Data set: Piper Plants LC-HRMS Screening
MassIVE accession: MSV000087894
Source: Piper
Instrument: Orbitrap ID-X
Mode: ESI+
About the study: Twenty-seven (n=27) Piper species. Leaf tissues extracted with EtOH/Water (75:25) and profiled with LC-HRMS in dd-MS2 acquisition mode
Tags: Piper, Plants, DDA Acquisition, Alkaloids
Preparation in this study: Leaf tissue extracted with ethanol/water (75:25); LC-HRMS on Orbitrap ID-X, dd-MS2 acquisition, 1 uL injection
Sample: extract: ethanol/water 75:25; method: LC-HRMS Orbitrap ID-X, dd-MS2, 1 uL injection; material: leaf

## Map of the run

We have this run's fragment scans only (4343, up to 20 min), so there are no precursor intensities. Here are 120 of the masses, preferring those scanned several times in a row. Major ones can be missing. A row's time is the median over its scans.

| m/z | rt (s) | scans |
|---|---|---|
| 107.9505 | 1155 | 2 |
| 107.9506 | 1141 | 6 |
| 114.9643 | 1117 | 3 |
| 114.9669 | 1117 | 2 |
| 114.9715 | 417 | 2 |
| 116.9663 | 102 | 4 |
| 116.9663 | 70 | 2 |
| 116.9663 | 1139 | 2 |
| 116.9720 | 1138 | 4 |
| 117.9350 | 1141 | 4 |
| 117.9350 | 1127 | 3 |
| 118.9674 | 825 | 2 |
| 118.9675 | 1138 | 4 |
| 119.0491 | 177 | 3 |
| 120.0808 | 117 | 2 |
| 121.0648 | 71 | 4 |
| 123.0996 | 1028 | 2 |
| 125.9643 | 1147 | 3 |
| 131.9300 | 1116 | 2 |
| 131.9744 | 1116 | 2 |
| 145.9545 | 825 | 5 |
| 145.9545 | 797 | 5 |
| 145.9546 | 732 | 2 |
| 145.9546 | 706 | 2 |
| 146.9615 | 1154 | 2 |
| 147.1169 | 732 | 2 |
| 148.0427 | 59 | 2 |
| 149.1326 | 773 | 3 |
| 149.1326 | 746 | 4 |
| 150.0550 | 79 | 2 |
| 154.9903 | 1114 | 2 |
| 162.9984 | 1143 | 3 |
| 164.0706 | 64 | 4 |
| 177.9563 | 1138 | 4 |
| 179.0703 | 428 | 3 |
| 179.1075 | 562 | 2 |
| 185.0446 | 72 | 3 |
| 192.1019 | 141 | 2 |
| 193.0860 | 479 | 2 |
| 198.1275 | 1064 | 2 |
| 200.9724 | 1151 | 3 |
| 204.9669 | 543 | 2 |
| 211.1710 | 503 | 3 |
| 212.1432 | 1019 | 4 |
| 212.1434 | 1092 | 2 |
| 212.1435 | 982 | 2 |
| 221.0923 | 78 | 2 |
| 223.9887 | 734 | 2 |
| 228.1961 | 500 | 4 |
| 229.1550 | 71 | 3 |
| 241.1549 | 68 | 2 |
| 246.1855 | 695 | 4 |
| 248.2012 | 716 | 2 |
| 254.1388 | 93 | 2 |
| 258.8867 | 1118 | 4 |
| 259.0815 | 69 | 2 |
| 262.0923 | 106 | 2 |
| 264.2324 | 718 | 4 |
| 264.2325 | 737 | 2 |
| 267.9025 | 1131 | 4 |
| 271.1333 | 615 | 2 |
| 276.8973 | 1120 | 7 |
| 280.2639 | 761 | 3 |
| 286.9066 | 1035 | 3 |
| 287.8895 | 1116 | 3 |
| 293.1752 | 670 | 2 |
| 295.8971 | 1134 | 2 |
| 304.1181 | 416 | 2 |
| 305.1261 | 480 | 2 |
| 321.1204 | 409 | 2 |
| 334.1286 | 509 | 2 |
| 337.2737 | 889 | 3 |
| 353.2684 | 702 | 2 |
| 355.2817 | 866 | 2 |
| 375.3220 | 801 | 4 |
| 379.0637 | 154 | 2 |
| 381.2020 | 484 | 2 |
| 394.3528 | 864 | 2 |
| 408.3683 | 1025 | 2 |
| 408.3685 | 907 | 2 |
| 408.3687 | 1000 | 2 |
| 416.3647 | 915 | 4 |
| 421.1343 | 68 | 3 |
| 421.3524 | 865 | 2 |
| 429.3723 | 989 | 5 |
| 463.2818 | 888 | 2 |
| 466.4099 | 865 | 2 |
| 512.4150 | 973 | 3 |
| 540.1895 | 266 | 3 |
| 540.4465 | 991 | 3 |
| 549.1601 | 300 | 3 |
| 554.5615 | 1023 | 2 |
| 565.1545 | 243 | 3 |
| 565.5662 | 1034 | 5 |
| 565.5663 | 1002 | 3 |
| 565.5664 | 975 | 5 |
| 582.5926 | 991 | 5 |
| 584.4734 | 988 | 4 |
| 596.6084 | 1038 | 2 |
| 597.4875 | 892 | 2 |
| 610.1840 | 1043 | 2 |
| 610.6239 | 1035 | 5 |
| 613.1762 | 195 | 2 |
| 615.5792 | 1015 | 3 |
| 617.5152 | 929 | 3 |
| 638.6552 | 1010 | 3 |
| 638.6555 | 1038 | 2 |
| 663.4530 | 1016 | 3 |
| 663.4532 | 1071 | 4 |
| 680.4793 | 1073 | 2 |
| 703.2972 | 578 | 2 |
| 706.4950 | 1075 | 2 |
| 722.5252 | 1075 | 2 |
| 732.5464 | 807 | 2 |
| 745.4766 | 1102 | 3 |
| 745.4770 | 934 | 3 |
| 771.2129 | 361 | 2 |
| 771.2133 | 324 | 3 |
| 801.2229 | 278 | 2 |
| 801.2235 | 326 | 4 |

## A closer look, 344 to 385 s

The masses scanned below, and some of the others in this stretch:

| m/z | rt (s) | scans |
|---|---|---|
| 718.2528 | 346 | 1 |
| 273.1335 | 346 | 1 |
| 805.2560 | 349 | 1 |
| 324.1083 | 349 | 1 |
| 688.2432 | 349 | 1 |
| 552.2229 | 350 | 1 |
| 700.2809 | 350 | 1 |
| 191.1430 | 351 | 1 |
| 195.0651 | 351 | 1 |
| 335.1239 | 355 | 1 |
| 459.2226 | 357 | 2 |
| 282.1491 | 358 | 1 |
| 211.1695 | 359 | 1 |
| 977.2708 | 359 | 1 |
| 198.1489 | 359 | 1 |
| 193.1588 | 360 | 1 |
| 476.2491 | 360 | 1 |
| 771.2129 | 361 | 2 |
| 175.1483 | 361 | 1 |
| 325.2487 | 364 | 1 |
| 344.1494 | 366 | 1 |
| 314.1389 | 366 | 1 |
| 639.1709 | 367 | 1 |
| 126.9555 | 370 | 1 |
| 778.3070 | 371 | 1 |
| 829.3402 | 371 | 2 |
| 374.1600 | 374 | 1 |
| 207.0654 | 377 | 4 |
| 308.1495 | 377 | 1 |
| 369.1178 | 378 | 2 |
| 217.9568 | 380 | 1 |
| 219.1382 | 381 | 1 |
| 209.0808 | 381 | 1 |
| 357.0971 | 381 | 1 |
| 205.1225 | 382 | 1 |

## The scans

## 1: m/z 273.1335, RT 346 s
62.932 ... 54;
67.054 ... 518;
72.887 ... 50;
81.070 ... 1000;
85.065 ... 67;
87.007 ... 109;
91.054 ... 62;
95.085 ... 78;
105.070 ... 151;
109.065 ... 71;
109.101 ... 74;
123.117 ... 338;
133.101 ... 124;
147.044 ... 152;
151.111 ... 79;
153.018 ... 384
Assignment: Best ion formula, uncertain: C13H21O6+. Estimated probability 0.55.
Peak formulas, by exact mass: 151.111 C10H15O+ (C3H6O5 lost) | 147.044 C9H7O2+ | 133.101 C10H13+ (C3H8O6 lost) | 123.117 C9H15+ (C4H6O6 lost) | 109.101 C8H13+ (C5H8O6 lost) | 109.065 C7H9O+ (C6H12O5 lost) | 105.070 C8H9+ (C5H12O6 lost) | 95.085 C7H11+ (C6H10O6 lost) | 91.054 C7H7+ (C6H14O6 lost) | 87.007 C3H3O3+ (C10H18O3 lost) | 85.065 C5H9O+ (C8H12O5 lost) | 81.070 C6H9+ (C7H12O6 lost) | 67.054 C5H7+

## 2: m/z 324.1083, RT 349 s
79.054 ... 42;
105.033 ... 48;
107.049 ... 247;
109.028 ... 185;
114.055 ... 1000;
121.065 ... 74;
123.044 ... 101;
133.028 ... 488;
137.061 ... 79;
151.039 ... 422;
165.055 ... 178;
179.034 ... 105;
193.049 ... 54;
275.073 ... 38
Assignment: Likely formula C15H17NO7 ([M+H]+, ion C15H18NO7+). Estimated probability 0.84.
Peak formulas, by exact mass: 193.049 C10H9O4+ (C5H9NO3 lost) | 179.034 C9H7O4+ (C6H11NO3 lost) | 165.055 C9H9O3+ (C6H9NO4 lost) | 151.039 C8H7O3+ (C7H11NO4 lost) | 133.028 C8H5O2+ (C7H13NO5 lost) | 123.044 C7H7O2+ | 121.065 C8H9O+ | 114.055 C5H8NO2+ | 109.028 C6H5O2+ | 107.049 C7H7O+ | 105.033 C7H5O+ | 79.054 C6H7+

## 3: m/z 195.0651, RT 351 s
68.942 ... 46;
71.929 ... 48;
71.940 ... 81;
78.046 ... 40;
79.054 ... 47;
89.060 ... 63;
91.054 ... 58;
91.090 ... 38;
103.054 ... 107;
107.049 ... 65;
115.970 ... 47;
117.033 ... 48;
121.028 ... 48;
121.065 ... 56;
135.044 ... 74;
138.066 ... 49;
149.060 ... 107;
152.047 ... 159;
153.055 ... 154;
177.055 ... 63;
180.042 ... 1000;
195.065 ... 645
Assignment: The ion is C10H11O4+. Estimated probability 0.99.
Peak formulas, by exact mass: 195.065 C10H11O4+ (precursor) | 180.042 C9H8O4+• | 177.055 C10H9O3+ (H2O lost) | 153.055 C8H9O3+ (C2H2O lost) | 152.047 C8H8O3+• | 149.060 C9H9O2+ (CH2O2 lost) | 135.044 C8H7O2+ (C2H4O2 lost) | 121.065 C8H9O+ (C2H2O3 lost) | 121.028 C7H5O2+ (C3H6O2 lost) | 117.033 C8H5O+ (C2H6O3 lost) | 107.049 C7H7O+ (C3H4O3 lost) | 103.054 C8H7+ (C2H4O4 lost) | 91.054 C7H7+ (C3H4O4 lost) | 79.054 C6H7+ (C4H4O4 lost)

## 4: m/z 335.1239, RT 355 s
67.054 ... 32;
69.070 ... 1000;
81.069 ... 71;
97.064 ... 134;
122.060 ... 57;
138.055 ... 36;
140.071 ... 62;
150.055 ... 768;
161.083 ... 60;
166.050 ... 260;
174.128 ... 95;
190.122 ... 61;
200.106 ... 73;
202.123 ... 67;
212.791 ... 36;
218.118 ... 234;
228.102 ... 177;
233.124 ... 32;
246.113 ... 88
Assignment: The ion is C16H19N2O6+. Estimated probability 0.95.
Peak formulas, by exact mass: 246.113 C14H16NO3+ (C2H3NO3 lost) | 228.102 C14H14NO2+ (C2H5NO4 lost) | 218.118 C13H16NO2+ (C3H3NO4 lost) | 202.123 C13H16NO+ (C3H3NO5 lost) | 200.106 C13H14NO+ (C3H5NO5 lost) | 190.122 C12H16NO+ (C4H3NO5 lost) | 174.128 C12H16N+ (C4H3NO6 lost) | 166.050 C8H8NO3+ (C8H11NO3 lost) | 150.055 C8H8NO2+ (C8H11NO4 lost) | 140.071 C7H10NO2+ (C9H9NO4 lost) | 122.060 C7H8NO+ | 97.064 C6H9O+ | 81.069 C6H9+ | 69.070 C5H9+

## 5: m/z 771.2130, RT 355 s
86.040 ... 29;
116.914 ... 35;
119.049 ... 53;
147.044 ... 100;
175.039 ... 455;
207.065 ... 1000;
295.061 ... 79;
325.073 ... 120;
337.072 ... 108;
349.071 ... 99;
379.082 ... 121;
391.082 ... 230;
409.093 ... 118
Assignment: The ion is C37H39O18+. Estimated probability 1.00. Likely class: Flavonoids.
Peak formulas, by exact mass: 349.071 C20H13O6+ | 295.061 C17H11O5+ | 207.065 C11H11O4+ | 175.039 C10H7O3+ | 147.044 C9H7O2+ | 119.049 C8H7O+

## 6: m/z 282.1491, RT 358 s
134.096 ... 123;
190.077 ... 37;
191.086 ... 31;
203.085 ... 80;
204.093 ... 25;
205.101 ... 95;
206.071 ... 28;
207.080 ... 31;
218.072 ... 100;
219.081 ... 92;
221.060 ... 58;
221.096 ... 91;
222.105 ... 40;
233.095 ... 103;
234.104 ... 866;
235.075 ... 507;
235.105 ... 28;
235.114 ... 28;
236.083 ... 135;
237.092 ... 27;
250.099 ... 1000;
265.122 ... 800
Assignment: Likely formula C18H19NO2 ([M+H]+, ion C18H20NO2+). Estimated probability 0.98. Likely class: Aporphines.
Peak formulas, by exact mass: 265.122 C18H17O2+ (NH3 lost) | 250.099 C17H14O2+• | 236.083 C16H12O2+• | 234.104 C17H14O+• | 233.095 C17H13O+ | 221.096 C16H13O+ (C2H7NO lost) | 219.081 C16H11O+ | 218.072 C16H10O+• | 205.101 C16H13+ (C2H7NO2 lost) | 203.085 C16H11+ | 134.096 C9H12N+ (C9H8O2 lost)

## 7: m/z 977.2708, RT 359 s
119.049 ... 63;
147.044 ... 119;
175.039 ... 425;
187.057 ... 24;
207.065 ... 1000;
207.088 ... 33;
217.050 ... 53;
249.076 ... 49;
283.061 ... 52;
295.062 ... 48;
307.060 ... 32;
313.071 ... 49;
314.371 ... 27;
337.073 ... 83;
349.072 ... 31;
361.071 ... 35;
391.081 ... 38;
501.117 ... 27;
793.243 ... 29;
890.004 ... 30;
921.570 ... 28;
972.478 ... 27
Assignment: Best ion formula, uncertain: C48H49O22+. Estimated probability 0.71.
Peak formulas, by exact mass: 313.071 C17H13O6+ | 207.065 C11H11O4+ | 175.039 C10H7O3+ | 147.044 C9H7O2+ | 119.049 C8H7O+

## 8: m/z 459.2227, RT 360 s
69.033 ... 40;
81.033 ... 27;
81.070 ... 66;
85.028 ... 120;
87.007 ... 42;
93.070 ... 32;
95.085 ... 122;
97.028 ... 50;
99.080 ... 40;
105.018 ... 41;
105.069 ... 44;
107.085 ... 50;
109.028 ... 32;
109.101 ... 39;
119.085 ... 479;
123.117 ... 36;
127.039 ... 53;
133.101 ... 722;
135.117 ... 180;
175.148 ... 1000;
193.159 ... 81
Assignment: The ion is C22H35O10+. Estimated probability 0.99.
Peak formulas, by exact mass: 193.159 C13H21O+ | 175.148 C13H19+ | 135.117 C10H15+ | 133.101 C10H13+ | 127.039 C6H7O3+ | 119.085 C9H11+ | 107.085 C8H11+ | 105.069 C8H9+ | 105.018 C3H5O4+ | 99.080 C6H11O+ | 97.028 C5H5O2+ | 95.085 C7H11+ | 87.007 C3H3O3+ | 85.028 C4H5O2+ | 81.070 C6H9+ | 69.033 C4H5O+

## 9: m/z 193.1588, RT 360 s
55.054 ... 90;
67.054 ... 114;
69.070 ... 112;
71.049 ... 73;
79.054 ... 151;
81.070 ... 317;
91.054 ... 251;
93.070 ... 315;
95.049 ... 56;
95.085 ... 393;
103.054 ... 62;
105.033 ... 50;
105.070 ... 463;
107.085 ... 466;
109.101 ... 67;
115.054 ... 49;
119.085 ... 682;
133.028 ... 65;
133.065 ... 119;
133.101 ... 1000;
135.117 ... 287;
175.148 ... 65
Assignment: The ion is C13H21O+. Estimated probability 0.99.
Peak formulas, by exact mass: 175.148 C13H19+ (H2O lost) | 135.117 C10H15+ (C3H6O lost) | 133.101 C10H13+ (C3H8O lost) | 119.085 C9H11+ (C4H10O lost) | 109.101 C8H13+ (C5H8O lost) | 107.085 C8H11+ (C5H10O lost) | 105.070 C8H9+ (C5H12O lost) | 103.054 C8H7+ | 95.085 C7H11+ (C6H10O lost) | 95.049 C6H7O+ (C7H14 lost) | 93.070 C7H9+ (C6H12O lost) | 91.054 C7H7+ (C6H14O lost) | 81.070 C6H9+ (C7H12O lost) | 79.054 C6H7+ (C7H14O lost) | 71.049 C4H7O+ (C9H14 lost) | 69.070 C5H9+ (C8H12O lost) | 67.054 C5H7+ (C8H14O lost) | 55.054 C4H7+ (C9H14O lost)

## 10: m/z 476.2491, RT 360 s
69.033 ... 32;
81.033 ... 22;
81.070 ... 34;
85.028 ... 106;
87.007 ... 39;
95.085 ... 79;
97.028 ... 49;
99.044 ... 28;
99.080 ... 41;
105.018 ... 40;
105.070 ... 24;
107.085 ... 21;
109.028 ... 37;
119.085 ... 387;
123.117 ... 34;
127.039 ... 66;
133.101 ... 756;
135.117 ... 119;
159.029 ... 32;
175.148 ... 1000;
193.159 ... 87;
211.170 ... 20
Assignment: Likely formula C22H34O10 ([M+NH4]+, ion C22H38NO10+). Estimated probability 0.98.
Peak formulas, by exact mass: 193.159 C13H21O+ | 175.148 C13H19+ | 135.117 C10H15+ | 133.101 C10H13+ | 127.039 C6H7O3+ | 119.085 C9H11+ | 99.080 C6H11O+ | 97.028 C5H5O2+ | 95.085 C7H11+ | 85.028 C4H5O2+

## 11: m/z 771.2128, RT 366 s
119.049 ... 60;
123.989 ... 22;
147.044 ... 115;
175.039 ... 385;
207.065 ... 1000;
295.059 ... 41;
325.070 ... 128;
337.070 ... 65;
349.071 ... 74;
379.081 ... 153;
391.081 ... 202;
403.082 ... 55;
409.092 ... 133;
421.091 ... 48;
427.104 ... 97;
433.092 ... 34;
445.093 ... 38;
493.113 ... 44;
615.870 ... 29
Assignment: The ion is C37H39O18+. Estimated probability 1.00. Likely class: Flavonoids.
Peak formulas, by exact mass: 493.113 C26H21O10+ | 421.091 C23H17O8+ | 409.092 C22H17O8+ | 391.081 C22H15O7+ | 379.081 C21H15O7+ | 349.071 C20H13O6+ | 337.070 C19H13O6+ | 325.070 C18H13O6+ | 295.059 C17H11O5+ | 207.065 C11H11O4+ | 175.039 C10H7O3+ | 147.044 C9H7O2+ | 119.049 C8H7O+

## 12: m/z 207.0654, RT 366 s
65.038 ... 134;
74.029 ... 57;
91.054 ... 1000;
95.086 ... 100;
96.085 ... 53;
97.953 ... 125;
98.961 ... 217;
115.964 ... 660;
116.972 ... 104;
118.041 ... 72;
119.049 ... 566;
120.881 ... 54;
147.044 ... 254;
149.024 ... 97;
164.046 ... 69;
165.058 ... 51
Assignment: The ion is C11H11O4+. Estimated probability 1.00.
Peak formulas, by exact mass: 149.024 C8H5O3+ (C3H6O lost) | 147.044 C9H7O2+ (C2H4O2 lost) | 119.049 C8H7O+ (C3H4O3 lost) | 91.054 C7H7+ (C4H4O4 lost) | 65.038 C5H5+ (C6H6O4 lost)

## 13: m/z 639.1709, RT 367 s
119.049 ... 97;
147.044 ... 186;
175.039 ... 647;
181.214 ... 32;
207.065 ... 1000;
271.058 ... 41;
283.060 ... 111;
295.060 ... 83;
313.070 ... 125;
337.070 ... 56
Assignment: The ion is C32H31O14+. Estimated probability 1.00. Likely class: Flavonoids.
Peak formulas, by exact mass: 337.070 C19H13O6+ | 313.070 C17H13O6+ | 295.060 C17H11O5+ | 283.060 C16H11O5+ | 207.065 C11H11O4+ | 175.039 C10H7O3+ | 147.044 C9H7O2+ | 119.049 C8H7O+

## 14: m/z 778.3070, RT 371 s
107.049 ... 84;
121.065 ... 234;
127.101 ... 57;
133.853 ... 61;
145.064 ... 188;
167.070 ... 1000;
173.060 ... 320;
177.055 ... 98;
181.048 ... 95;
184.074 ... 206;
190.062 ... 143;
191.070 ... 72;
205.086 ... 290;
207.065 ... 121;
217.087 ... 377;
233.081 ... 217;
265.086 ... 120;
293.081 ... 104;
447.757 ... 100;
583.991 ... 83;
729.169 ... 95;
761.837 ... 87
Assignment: By mass alone: 167.070 C9H11O3+, 121.065 C8H9O+, 107.049 C7H7O+.

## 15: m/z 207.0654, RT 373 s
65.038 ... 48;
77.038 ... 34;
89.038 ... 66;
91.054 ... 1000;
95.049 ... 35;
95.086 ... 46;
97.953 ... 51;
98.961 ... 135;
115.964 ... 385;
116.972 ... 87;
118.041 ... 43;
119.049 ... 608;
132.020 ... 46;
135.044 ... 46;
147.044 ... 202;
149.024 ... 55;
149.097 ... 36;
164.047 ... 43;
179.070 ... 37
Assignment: Sinapic acid, COc1cc(C=CC(=O)O)cc(OC)c1O; C11H12O5, [M+H-H2O]+. No standard was run. Estimated probability 0.91. Likely class: Cinnamic acids and derivatives.
Possible structures for C11H12O5 [M+H-H2O]+ (probability): Sinapic acid, COc1cc(C=CC(=O)O)cc(OC)c1O: 0.91 | something else: 0.09
Peak formulas, by exact mass: 149.024 C8H5O3+ (C3H6O lost) | 147.044 C9H7O2+ coumaroyl acylium | 135.044 C8H7O2+ (C3H4O2 lost) | 119.049 C8H7O+ (C3H4O3 lost) | 91.054 C7H7+ benzyl/tropylium | 89.038 C7H5+ (C4H6O4 lost) | 65.038 C5H5+ (C6H6O4 lost)

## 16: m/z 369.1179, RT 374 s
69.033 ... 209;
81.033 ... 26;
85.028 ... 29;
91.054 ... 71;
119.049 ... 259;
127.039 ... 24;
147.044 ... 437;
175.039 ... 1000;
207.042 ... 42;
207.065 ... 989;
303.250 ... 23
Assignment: The ion is C17H21O9+. Estimated probability 1.00. Likely class: Cinnamic acids and derivatives.
Peak formulas, by exact mass: 207.065 C11H11O4+ (C6H10O5 lost) | 175.039 C10H7O3+ (C7H14O6 lost) | 147.044 C9H7O2+ | 119.049 C8H7O+ | 91.054 C7H7+ | 69.033 C4H5O+

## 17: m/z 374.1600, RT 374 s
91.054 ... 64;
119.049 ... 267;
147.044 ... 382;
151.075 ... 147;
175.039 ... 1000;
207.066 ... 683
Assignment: The ion is C20H24NO6+. Estimated probability 1.00. Likely class: Cinnamic acids and derivatives.
Peak formulas, by exact mass: 207.066 C11H11O4+ (C9H13NO2 lost) | 175.039 C10H7O3+ (C10H17NO3 lost) | 151.075 C9H11O2+ | 147.044 C9H7O2+ | 119.049 C8H7O+ | 91.054 C7H7+

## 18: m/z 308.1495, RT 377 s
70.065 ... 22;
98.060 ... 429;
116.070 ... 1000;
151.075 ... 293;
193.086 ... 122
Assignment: The ion is C16H22NO5+. Estimated probability 1.00.
Peak formulas, by exact mass: 193.086 C11H13O3+ (C5H9NO2 lost) | 151.075 C9H11O2+ (C7H11NO3 lost) | 116.070 C5H10NO2+ (C11H12O3 lost) | 98.060 C5H8NO+

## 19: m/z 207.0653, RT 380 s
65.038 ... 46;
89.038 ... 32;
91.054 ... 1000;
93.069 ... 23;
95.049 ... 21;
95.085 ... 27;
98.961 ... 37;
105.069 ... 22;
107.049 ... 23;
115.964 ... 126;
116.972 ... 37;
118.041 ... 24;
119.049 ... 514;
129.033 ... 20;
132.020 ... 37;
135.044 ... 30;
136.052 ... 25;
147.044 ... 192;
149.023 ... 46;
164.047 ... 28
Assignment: The ion is C11H11O4+. Estimated probability 1.00. Likely class: Cinnamic acids and derivatives. May be an in-source fragment.
Peak formulas, by exact mass: 149.023 C8H5O3+ (C3H6O lost) | 147.044 C9H7O2+ (C2H4O2 lost) | 119.049 C8H7O+ (C3H4O3 lost) | 91.054 C7H7+ (C4H4O4 lost) | 65.038 C5H5+ (C6H6O4 lost)

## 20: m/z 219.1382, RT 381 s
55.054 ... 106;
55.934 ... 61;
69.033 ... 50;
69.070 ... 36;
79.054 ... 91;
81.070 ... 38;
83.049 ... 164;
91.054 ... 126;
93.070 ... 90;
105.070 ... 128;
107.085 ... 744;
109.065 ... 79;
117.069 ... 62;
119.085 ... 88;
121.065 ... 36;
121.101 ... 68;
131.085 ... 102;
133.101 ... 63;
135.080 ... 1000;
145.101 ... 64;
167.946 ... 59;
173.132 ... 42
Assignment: The ion is C14H19O2+. Estimated probability 1.00.
Peak formulas, by exact mass: 173.132 C13H17+ (CH2O2 lost) | 145.101 C11H13+ (C3H6O2 lost) | 135.080 C9H11O+ (C5H8O lost) | 133.101 C10H13+ (C4H6O2 lost) | 131.085 C10H11+ (C4H8O2 lost) | 121.101 C9H13+ (C5H6O2 lost) | 119.085 C9H11+ (C5H8O2 lost) | 117.069 C9H9+ (C5H10O2 lost) | 109.065 C7H9O+ (C7H10O lost) | 107.085 C8H11+ (C6H8O2 lost) | 105.070 C8H9+ (C6H10O2 lost) | 93.070 C7H9+ (C7H10O2 lost) | 91.054 C7H7+ (C7H12O2 lost) | 83.049 C5H7O+ (C9H12O lost) | 79.054 C6H7+ (C8H12O2 lost) | 69.033 C4H5O+ (C10H14O lost) | 55.054 C4H7+ (C10H12O2 lost)

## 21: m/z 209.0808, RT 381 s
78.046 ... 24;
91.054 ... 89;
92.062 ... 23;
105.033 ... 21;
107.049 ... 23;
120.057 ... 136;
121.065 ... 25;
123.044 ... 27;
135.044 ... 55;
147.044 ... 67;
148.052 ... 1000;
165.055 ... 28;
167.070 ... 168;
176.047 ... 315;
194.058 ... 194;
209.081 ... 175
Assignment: The ion is C11H13O4+. Estimated probability 1.00.
Peak formulas, by exact mass: 209.081 C11H13O4+ (precursor) | 194.058 C10H10O4+• | 176.047 C10H8O3+• | 167.070 C9H11O3+ (C2H2O lost) | 148.052 C9H8O2+• | 147.044 C9H7O2+ (C2H6O2 lost) | 135.044 C8H7O2+ (C3H6O2 lost) | 120.057 C8H8O+• | 91.054 C7H7+ (C4H6O4 lost)

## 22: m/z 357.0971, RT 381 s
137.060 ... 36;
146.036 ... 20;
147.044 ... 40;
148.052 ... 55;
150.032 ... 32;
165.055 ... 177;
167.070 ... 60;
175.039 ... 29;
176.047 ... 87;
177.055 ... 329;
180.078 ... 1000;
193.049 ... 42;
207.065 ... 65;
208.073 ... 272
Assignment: Best ion formula, uncertain: C19H17O7+. Estimated probability 0.59.
Peak formulas, by exact mass: 208.073 C11H12O4+• | 207.065 C11H11O4+ (C8H6O3 lost) | 193.049 C10H9O4+ (C9H8O3 lost) | 180.078 C10H12O3+• | 177.055 C10H9O3+ (C9H8O4 lost) | 167.070 C9H11O3+ (C10H6O4 lost) | 165.055 C9H9O3+ (C10H8O4 lost) | 147.044 C9H7O2+

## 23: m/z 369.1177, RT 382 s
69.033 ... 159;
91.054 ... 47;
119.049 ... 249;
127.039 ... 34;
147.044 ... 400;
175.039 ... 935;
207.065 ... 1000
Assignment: The ion is C17H21O9+. Estimated probability 1.00.
Peak formulas, by exact mass: 207.065 C11H11O4+ (C6H10O5 lost) | 175.039 C10H7O3+ (C7H14O6 lost) | 147.044 C9H7O2+ | 119.049 C8H7O+ | 91.054 C7H7+ | 69.033 C4H5O+

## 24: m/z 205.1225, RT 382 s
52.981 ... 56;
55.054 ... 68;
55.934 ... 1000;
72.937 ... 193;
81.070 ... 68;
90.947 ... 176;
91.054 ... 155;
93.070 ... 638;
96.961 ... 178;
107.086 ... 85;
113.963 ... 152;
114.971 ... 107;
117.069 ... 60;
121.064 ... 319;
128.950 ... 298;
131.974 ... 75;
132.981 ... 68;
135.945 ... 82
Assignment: Best ion formula, uncertain: C13H17O2+. May be an in-source fragment. Some main peaks are unassigned, so the spectrum may be mixed.

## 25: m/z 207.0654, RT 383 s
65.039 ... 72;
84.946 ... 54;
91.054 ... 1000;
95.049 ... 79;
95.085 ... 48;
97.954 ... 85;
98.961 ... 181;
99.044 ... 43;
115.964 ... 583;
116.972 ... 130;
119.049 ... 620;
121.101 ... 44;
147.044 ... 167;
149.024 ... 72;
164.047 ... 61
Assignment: The ion is C11H11O4+. May be an in-source fragment. Estimated probability 1.00.
Peak formulas, by exact mass: 149.024 C8H5O3+ (C3H6O lost) | 147.044 C9H7O2+ (C2H4O2 lost) | 119.049 C8H7O+ (C3H4O3 lost) | 99.044 C5H7O2+ (C6H4O2 lost) | 95.049 C6H7O+ (C5H4O3 lost) | 91.054 C7H7+ (C4H4O4 lost) | 65.039 C5H5+ (C6H6O4 lost)

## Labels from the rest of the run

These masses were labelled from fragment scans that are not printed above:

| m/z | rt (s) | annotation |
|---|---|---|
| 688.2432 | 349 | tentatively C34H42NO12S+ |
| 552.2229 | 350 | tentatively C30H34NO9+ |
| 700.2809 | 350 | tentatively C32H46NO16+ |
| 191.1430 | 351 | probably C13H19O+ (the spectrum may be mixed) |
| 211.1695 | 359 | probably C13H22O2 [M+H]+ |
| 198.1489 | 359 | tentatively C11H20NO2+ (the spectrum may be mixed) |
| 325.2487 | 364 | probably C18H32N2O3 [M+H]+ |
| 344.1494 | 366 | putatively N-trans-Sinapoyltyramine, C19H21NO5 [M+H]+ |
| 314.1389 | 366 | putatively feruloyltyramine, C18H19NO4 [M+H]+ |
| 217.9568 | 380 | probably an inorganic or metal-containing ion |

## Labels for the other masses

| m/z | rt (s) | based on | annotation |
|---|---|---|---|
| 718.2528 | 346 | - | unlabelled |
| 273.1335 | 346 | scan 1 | tentatively C13H21O6+ |
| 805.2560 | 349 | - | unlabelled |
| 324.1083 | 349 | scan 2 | probably C15H17NO7 [M+H]+ |
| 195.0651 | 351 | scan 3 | C10H11O4+ |
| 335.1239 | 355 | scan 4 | C16H19N2O6+ |
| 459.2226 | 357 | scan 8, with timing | probably [M+H]+ of the molecule that gives 476.2491 (C22H34O10) |
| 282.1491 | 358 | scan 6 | probably C18H19NO2 [M+H]+ |
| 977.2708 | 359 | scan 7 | tentatively C48H49O22+ |
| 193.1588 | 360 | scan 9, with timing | probably [M+H-H2O]+ of the molecule that gives 211.1695 (C13H22O2) |
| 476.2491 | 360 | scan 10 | probably C22H34O10 [M+NH4]+ |
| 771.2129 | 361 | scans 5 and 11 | C37H39O18+ |
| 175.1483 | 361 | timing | probably [M+H-2H2O]+ of the molecule that gives 211.1695 (C13H22O2) |
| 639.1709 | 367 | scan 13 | C32H31O14+ |
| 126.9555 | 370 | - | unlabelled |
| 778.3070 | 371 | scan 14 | unlabelled |
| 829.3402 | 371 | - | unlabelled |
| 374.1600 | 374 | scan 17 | C20H24NO6+ |
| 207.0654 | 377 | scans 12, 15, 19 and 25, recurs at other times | Sinapic acid, C11H12O5 [M+H-H2O]+ (perhaps background, or a peak's tail) |
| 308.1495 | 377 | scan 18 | C16H22NO5+ |
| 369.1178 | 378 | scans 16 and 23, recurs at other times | C17H21O9+ (perhaps background, or a peak's tail) |
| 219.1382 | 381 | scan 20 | C14H19O2+ |
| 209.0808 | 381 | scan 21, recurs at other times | C11H13O4+ (perhaps background, or a peak's tail) |
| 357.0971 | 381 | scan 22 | tentatively C19H17O7+ |
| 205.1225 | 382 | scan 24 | tentatively C13H17O2+ (the spectrum may be mixed) |

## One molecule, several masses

- At 359 s, 3 masses probably come from one molecule, C13H22O2: 211.1695 [M+H]+, 193.1588 [M+H-H2O]+ and 175.1483 [M+H-2H2O]+.
- At 360 s, 2 masses probably come from one molecule, C22H34O10: 476.2491 [M+NH4]+ and 459.2226 [M+H]+.